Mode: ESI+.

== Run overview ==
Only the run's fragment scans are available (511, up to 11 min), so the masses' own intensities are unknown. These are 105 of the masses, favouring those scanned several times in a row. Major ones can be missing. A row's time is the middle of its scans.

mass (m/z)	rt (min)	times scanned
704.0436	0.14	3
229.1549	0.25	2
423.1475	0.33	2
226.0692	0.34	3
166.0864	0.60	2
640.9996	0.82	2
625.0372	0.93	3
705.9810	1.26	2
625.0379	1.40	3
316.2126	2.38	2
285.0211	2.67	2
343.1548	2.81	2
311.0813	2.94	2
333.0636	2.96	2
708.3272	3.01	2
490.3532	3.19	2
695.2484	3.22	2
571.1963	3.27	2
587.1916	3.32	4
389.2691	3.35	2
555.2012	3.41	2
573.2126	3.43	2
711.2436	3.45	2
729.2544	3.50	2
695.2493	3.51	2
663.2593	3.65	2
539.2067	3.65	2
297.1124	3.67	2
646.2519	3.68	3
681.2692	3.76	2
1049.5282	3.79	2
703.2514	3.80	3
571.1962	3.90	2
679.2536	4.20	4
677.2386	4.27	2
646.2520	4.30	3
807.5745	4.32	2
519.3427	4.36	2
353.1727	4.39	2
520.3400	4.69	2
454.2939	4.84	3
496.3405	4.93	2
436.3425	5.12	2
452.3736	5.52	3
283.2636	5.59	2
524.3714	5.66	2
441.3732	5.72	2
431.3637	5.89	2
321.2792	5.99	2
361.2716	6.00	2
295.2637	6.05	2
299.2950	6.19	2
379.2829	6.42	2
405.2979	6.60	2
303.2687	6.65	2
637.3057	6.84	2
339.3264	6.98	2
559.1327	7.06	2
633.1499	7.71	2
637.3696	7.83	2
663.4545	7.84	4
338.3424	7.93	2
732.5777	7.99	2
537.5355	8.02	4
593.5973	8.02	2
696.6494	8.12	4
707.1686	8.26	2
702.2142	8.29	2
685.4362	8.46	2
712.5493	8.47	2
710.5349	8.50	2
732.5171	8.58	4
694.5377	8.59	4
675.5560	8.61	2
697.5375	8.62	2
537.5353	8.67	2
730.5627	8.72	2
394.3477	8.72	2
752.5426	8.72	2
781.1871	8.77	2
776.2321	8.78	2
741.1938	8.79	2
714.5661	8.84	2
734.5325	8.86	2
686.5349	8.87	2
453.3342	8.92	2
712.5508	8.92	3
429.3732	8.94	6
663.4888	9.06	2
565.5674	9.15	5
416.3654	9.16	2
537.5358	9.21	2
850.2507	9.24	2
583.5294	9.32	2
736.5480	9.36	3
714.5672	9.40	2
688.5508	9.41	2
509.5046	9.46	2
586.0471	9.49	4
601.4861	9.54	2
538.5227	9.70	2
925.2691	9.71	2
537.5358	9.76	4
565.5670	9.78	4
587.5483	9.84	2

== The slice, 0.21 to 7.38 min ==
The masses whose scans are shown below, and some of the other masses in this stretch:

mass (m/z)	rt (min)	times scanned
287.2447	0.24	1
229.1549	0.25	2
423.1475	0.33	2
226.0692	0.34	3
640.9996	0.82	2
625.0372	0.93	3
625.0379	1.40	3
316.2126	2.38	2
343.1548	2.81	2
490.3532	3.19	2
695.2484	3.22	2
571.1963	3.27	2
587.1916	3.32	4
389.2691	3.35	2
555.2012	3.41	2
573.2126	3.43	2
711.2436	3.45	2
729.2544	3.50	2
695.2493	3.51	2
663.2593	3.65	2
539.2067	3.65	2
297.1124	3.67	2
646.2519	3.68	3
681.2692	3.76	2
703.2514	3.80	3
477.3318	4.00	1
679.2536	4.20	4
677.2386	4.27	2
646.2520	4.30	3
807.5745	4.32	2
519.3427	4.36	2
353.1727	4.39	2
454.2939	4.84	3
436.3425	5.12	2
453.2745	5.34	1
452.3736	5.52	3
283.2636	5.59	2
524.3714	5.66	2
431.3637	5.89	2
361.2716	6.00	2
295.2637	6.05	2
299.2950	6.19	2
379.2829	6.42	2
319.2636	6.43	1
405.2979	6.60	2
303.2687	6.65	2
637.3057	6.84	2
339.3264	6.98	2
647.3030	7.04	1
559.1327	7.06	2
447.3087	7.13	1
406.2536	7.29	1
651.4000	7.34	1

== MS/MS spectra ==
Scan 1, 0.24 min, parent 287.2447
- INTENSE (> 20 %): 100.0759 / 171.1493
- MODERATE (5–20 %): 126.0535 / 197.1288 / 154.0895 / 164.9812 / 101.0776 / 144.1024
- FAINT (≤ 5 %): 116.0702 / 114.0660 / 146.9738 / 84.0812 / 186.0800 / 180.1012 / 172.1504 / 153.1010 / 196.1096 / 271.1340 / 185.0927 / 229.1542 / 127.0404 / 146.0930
Peaks explained: 171.1493 C9H19N2O+, 144.1024 C7H14NO2+, 116.0702 C5H10NO2+, 100.0759 C5H10NO+. Ion formula probably C14H31N4O2+.
Chance of each structure for C14H30N4O2 [M+H]+: N1,N12-Diacetylspermine, CC(=O)NCCCNCCCCNCCCNC(C)=O 0.40; none of these 0.60

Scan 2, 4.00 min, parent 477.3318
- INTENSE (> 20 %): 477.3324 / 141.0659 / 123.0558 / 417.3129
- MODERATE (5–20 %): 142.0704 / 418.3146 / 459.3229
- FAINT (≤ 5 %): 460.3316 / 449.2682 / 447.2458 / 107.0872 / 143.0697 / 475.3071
Assigned product ions: 459.3229 C27H43N2O4+, 417.3129 C25H41N2O3+, 141.0659 C6H9N2O2+, 123.0558 C6H7N2O+. Ion formula probably C27H45N2O5+.

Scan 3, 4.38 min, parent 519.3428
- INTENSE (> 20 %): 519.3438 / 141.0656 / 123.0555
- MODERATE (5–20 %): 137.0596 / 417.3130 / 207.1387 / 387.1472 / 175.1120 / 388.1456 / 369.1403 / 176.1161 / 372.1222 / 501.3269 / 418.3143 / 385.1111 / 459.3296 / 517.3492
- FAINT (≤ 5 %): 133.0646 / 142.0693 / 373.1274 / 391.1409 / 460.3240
Small ions: 141.0656 C6H9N2O2+, 133.0646 C9H9O+, 123.0555 C6H7N2O+. Tentative formulas, best first: C29H47N2O6+, score 0.26. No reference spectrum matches.

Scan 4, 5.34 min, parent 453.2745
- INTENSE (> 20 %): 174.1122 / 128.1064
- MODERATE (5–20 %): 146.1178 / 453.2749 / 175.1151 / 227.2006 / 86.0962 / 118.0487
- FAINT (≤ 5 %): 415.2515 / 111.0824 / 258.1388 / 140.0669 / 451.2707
Small ions: 146.1178 C7H16NO2+, 86.0962 C5H12N+. No confident formula. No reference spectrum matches.

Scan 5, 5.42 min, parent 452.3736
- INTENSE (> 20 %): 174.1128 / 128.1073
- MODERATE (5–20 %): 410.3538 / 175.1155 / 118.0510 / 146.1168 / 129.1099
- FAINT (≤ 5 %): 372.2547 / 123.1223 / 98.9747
Small ions: 174.1128 C8H16NO3+, 128.1073 C7H14NO+. Tentative formulas, best first: C27H50NO4+, score 0.41. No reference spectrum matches.

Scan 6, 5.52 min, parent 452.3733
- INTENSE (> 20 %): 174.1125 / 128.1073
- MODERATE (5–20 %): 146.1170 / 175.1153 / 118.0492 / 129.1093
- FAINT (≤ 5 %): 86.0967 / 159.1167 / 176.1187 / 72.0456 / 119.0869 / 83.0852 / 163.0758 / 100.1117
Tentative formulas, best first: C27H50NO4+, score 0.74. If right, neutral C27H49NO4, [M+H]+. If C27H50NO4+: peaks explained: 174.1125 C8H16NO3+, 146.1170 C7H16NO2+, 128.1073 C7H14NO+, 118.0492 C4H8NO3+. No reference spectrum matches.

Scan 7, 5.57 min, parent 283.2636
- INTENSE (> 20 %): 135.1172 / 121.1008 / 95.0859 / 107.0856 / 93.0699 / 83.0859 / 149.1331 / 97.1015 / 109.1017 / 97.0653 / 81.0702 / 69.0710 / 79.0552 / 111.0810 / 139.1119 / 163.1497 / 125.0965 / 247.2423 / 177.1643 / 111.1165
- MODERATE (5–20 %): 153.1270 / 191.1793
Precursor loses 2 H2O to 247.2423. Fragment formulas: 135.1172 C10H15+, 121.1008 C9H13+. Likely formula C18H34O2 ([M+H]+, ion C18H35O2+). Class: Fatty Acyls.

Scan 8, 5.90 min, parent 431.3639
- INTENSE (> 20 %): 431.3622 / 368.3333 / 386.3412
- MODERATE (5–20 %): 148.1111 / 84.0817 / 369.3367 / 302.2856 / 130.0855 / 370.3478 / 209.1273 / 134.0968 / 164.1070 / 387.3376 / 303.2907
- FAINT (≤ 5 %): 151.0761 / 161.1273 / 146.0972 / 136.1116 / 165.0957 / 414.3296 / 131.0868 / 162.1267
Assigned ions: 386.3412 C26H44NO+, 302.2856 C21H36N+, 130.0855 C6H12NO2+, 84.0817 C5H10N+. Composition C27H47N2O2+; not identified further.

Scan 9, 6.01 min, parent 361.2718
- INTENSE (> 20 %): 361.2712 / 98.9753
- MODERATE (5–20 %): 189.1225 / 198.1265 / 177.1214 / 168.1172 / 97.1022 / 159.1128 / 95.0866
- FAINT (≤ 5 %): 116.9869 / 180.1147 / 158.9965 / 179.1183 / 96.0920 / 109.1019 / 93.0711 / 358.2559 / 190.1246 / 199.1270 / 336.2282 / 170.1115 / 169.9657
Composition C21H38NaO3+; not identified further. Another ion of the same compound would help confirm this.

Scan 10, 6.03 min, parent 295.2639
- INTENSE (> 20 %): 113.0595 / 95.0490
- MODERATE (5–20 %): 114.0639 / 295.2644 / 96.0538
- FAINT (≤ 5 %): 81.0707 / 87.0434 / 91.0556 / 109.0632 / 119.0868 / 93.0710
Likely formula C19H34O2 ([M+H]+, ion C19H35O2+).
Chance of each structure for C19H34O2 [M+H]+: tridecyl (2E,4E)-hexa-2,4-dienoate, CC=CC=CC(=O)OCCCCCCCCCCCCC 0.19; none of these 0.81

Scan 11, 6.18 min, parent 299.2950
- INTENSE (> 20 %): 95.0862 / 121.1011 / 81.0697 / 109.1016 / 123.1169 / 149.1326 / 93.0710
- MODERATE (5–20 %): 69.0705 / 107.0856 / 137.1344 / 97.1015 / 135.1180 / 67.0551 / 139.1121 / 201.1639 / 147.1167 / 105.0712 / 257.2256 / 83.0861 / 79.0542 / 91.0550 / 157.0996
Likely formula C19H38O2 ([M+H]+, ion C19H39O2+). This scan alone may not settle the call.
Chance of each structure for C19H38O2 [M+H]+: nonadec-10-ene-1,2-diol, CCCCCCCCC=CCCCCCCCC(O)CO 0.06; 10-hydroxynonadecan-2-one, CCCCCCCCCC(O)CCCCCCCC(C)=O 0.05; none of these 0.89

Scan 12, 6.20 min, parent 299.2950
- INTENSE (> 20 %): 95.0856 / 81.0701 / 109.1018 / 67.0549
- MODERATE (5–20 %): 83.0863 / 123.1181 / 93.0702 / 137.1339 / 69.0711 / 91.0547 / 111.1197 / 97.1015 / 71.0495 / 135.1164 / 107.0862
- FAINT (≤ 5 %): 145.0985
Assigned ions: 109.1018 C8H13+, 95.0856 C7H11+, 93.0702 C7H9+, 83.0863 C6H11+, 81.0701 C6H9+, 67.0549 C5H7+. Likely formula C19H38O2 ([M+H]+, ion C19H39O2+).
Chance of each structure for C19H38O2 [M+H]+: nonadec-10-ene-1,2-diol, CCCCCCCCC=CCCCCCCCC(O)CO 0.07; 10-hydroxynonadecan-2-one, CCCCCCCCCC(O)CCCCCCCC(C)=O 0.05; none of these 0.88

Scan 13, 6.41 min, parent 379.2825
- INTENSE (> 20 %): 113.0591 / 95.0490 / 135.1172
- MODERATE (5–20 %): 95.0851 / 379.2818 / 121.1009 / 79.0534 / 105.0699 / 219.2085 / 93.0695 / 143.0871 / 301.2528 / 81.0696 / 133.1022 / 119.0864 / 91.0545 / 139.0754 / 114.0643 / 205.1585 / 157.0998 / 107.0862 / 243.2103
Likely formula C21H40O4 ([M+Na]+, ion C21H40NaO4+). Another ion of the same compound would help confirm this.

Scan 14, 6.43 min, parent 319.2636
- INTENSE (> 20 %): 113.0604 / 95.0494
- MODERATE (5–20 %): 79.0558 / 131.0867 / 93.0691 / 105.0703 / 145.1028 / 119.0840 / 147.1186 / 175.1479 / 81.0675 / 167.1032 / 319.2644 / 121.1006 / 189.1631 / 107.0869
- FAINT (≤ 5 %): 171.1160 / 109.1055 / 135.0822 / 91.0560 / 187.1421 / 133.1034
Composition C21H35O2+; not identified further. This scan alone may not settle the call.

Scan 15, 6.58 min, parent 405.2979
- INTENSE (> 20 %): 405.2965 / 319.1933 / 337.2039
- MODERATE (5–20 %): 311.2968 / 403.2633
Composition C23H42NaO4+; not identified further. Another ion of the same compound would help confirm this.

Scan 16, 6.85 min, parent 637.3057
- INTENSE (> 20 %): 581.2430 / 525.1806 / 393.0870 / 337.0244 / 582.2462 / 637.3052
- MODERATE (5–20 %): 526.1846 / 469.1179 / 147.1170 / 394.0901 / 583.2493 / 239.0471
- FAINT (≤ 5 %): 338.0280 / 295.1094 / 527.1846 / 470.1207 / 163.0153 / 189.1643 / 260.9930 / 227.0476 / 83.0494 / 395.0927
Precursor loses C4H8 to 581.2430. Peaks explained: 581.2430 C29H43O8P2+, 525.1806 C25H35O8P2+. Ion formula probably C33H51O8P2+.
Chance of each structure for C33H50O8P2 [M+H]+: CC(C)(C)c1ccc(OP2(=O)OCC3(CO2)COP(=O)(Oc2ccc(C(C)(C)C)cc2C(C)(C)C)OC3)c(C(C)(C)C)c1 0.47; none of these 0.53

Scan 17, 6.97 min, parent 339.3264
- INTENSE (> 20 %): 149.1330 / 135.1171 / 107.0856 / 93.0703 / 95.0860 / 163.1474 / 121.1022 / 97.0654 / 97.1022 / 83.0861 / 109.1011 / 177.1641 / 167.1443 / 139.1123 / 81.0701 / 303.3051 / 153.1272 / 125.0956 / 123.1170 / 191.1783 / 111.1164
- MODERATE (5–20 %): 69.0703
Precursor loses 2 H2O to 303.3051. Fragments: 149.1330 C11H17+, 135.1171 C10H15+. Likely formula C22H42O2 ([M+H]+, ion C22H43O2+).

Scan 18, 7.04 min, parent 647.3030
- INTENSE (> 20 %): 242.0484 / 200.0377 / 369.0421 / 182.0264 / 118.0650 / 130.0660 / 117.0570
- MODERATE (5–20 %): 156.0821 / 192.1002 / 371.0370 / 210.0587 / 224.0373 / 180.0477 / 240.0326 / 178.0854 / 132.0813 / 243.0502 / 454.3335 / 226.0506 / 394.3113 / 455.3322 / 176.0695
Small ions: 132.0813 C9H10N+, 118.0650 C8H8N+. No confident formula. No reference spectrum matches.

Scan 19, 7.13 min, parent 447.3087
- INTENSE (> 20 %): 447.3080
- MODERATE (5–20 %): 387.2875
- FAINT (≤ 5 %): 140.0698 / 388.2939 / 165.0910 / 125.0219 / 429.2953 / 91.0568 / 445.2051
Precursor loses C2H4O2 to 387.2875. Peaks explained: 387.2875 C23H40NaO3+, 165.0910 C10H13O2+, 125.0219 C4H6NaO3+. Ion formula probably C25H44NaO5+.

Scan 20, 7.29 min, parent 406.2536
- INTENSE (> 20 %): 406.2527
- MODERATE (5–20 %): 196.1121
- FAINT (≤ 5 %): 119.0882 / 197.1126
Tentatively diAMS, CC(C)(c1ccccc1)c1ccc(Nc2ccc(C(C)(C)c3ccccc3)cc2)cc1 (C30H31N, [M+H]+).
Chance of each structure for C30H31N [M+H]+: diAMS, CC(C)(c1ccccc1)c1ccc(Nc2ccc(C(C)(C)c3ccccc3)cc2)cc1 0.52; 3-methyl-N,N-bis(4-methylphenyl)-4-(3-phenylpropyl)aniline, Cc1ccc(N(c2ccc(C)cc2)c2ccc(CCCc3ccccc3)c(C)c2)cc1 0.21; none of these 0.27

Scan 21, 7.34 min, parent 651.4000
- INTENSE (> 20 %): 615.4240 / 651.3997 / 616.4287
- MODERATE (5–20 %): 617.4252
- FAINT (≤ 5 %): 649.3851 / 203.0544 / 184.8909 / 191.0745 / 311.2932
Precursor loses HCl to 615.4240. Likely formula C35H61ClO7 ([M+Na]+, ion C35H61ClNaO7+).
Chance of each structure for C35H61ClO7 [M+Na]+: CCC(CCC(C)C1CCC2C3CC(Cl)C4(O)CC(OC5OC(CO)C(O)C(O)C5O)CCC4(C)C3CCC12C)C(C)C 0.46; none of these 0.54

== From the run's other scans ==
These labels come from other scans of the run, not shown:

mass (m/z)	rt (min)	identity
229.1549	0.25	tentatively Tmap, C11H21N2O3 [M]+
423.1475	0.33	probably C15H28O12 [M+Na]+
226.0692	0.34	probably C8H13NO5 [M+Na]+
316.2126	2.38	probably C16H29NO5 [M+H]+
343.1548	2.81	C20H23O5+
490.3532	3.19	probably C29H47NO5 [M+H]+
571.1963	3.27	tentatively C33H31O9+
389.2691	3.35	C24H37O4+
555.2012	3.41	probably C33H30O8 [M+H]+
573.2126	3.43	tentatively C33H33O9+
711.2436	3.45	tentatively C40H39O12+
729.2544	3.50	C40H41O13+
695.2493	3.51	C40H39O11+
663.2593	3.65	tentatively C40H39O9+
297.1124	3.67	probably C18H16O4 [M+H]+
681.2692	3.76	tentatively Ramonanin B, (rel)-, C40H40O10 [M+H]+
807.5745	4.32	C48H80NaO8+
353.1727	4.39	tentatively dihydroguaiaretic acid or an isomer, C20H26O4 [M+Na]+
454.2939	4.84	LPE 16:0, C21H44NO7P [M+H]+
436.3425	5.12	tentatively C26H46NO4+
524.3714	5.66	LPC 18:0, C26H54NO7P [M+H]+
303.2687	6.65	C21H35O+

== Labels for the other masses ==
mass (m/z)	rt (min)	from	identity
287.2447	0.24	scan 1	tentatively C14H31N4O2+
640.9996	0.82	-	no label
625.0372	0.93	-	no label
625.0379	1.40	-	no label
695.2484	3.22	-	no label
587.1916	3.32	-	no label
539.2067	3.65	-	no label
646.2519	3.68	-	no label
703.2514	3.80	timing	probably [M+Na]+ of the molecule that gives 681.2692 (tentatively Ramonanin B, (rel)-)
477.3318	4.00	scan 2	tentatively C27H45N2O5+
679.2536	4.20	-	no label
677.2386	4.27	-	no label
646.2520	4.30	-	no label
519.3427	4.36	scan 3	no label
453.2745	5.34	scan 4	no label
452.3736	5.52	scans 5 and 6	no label
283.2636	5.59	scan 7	probably C18H34O2 [M+H]+
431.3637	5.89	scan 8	C27H47N2O2+
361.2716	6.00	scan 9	probably C21H38NaO3+
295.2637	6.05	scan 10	probably C19H34O2 [M+H]+
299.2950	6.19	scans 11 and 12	probably C19H38O2 [M+H]+
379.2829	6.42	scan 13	probably C21H40O4 [M+Na]+
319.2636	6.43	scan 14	probably C21H35O2+
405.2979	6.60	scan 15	probably C23H42NaO4+
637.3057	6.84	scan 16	tentatively C33H51O8P2+
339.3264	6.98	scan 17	probably C22H42O2 [M+H]+
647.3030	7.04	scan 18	no label
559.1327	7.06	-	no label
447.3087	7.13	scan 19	tentatively C25H44NaO5+
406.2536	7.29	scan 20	tentatively diAMS, C30H31N [M+H]+, usually a lab contaminant
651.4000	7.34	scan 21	probably C35H61ClO7 [M+Na]+

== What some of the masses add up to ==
- At 3.76 min, 2 masses probably come from one molecule, tentatively Ramonanin B, (rel)- (C40H40O10): 681.2692 [M+H]+ and 703.2514 [M+Na]+.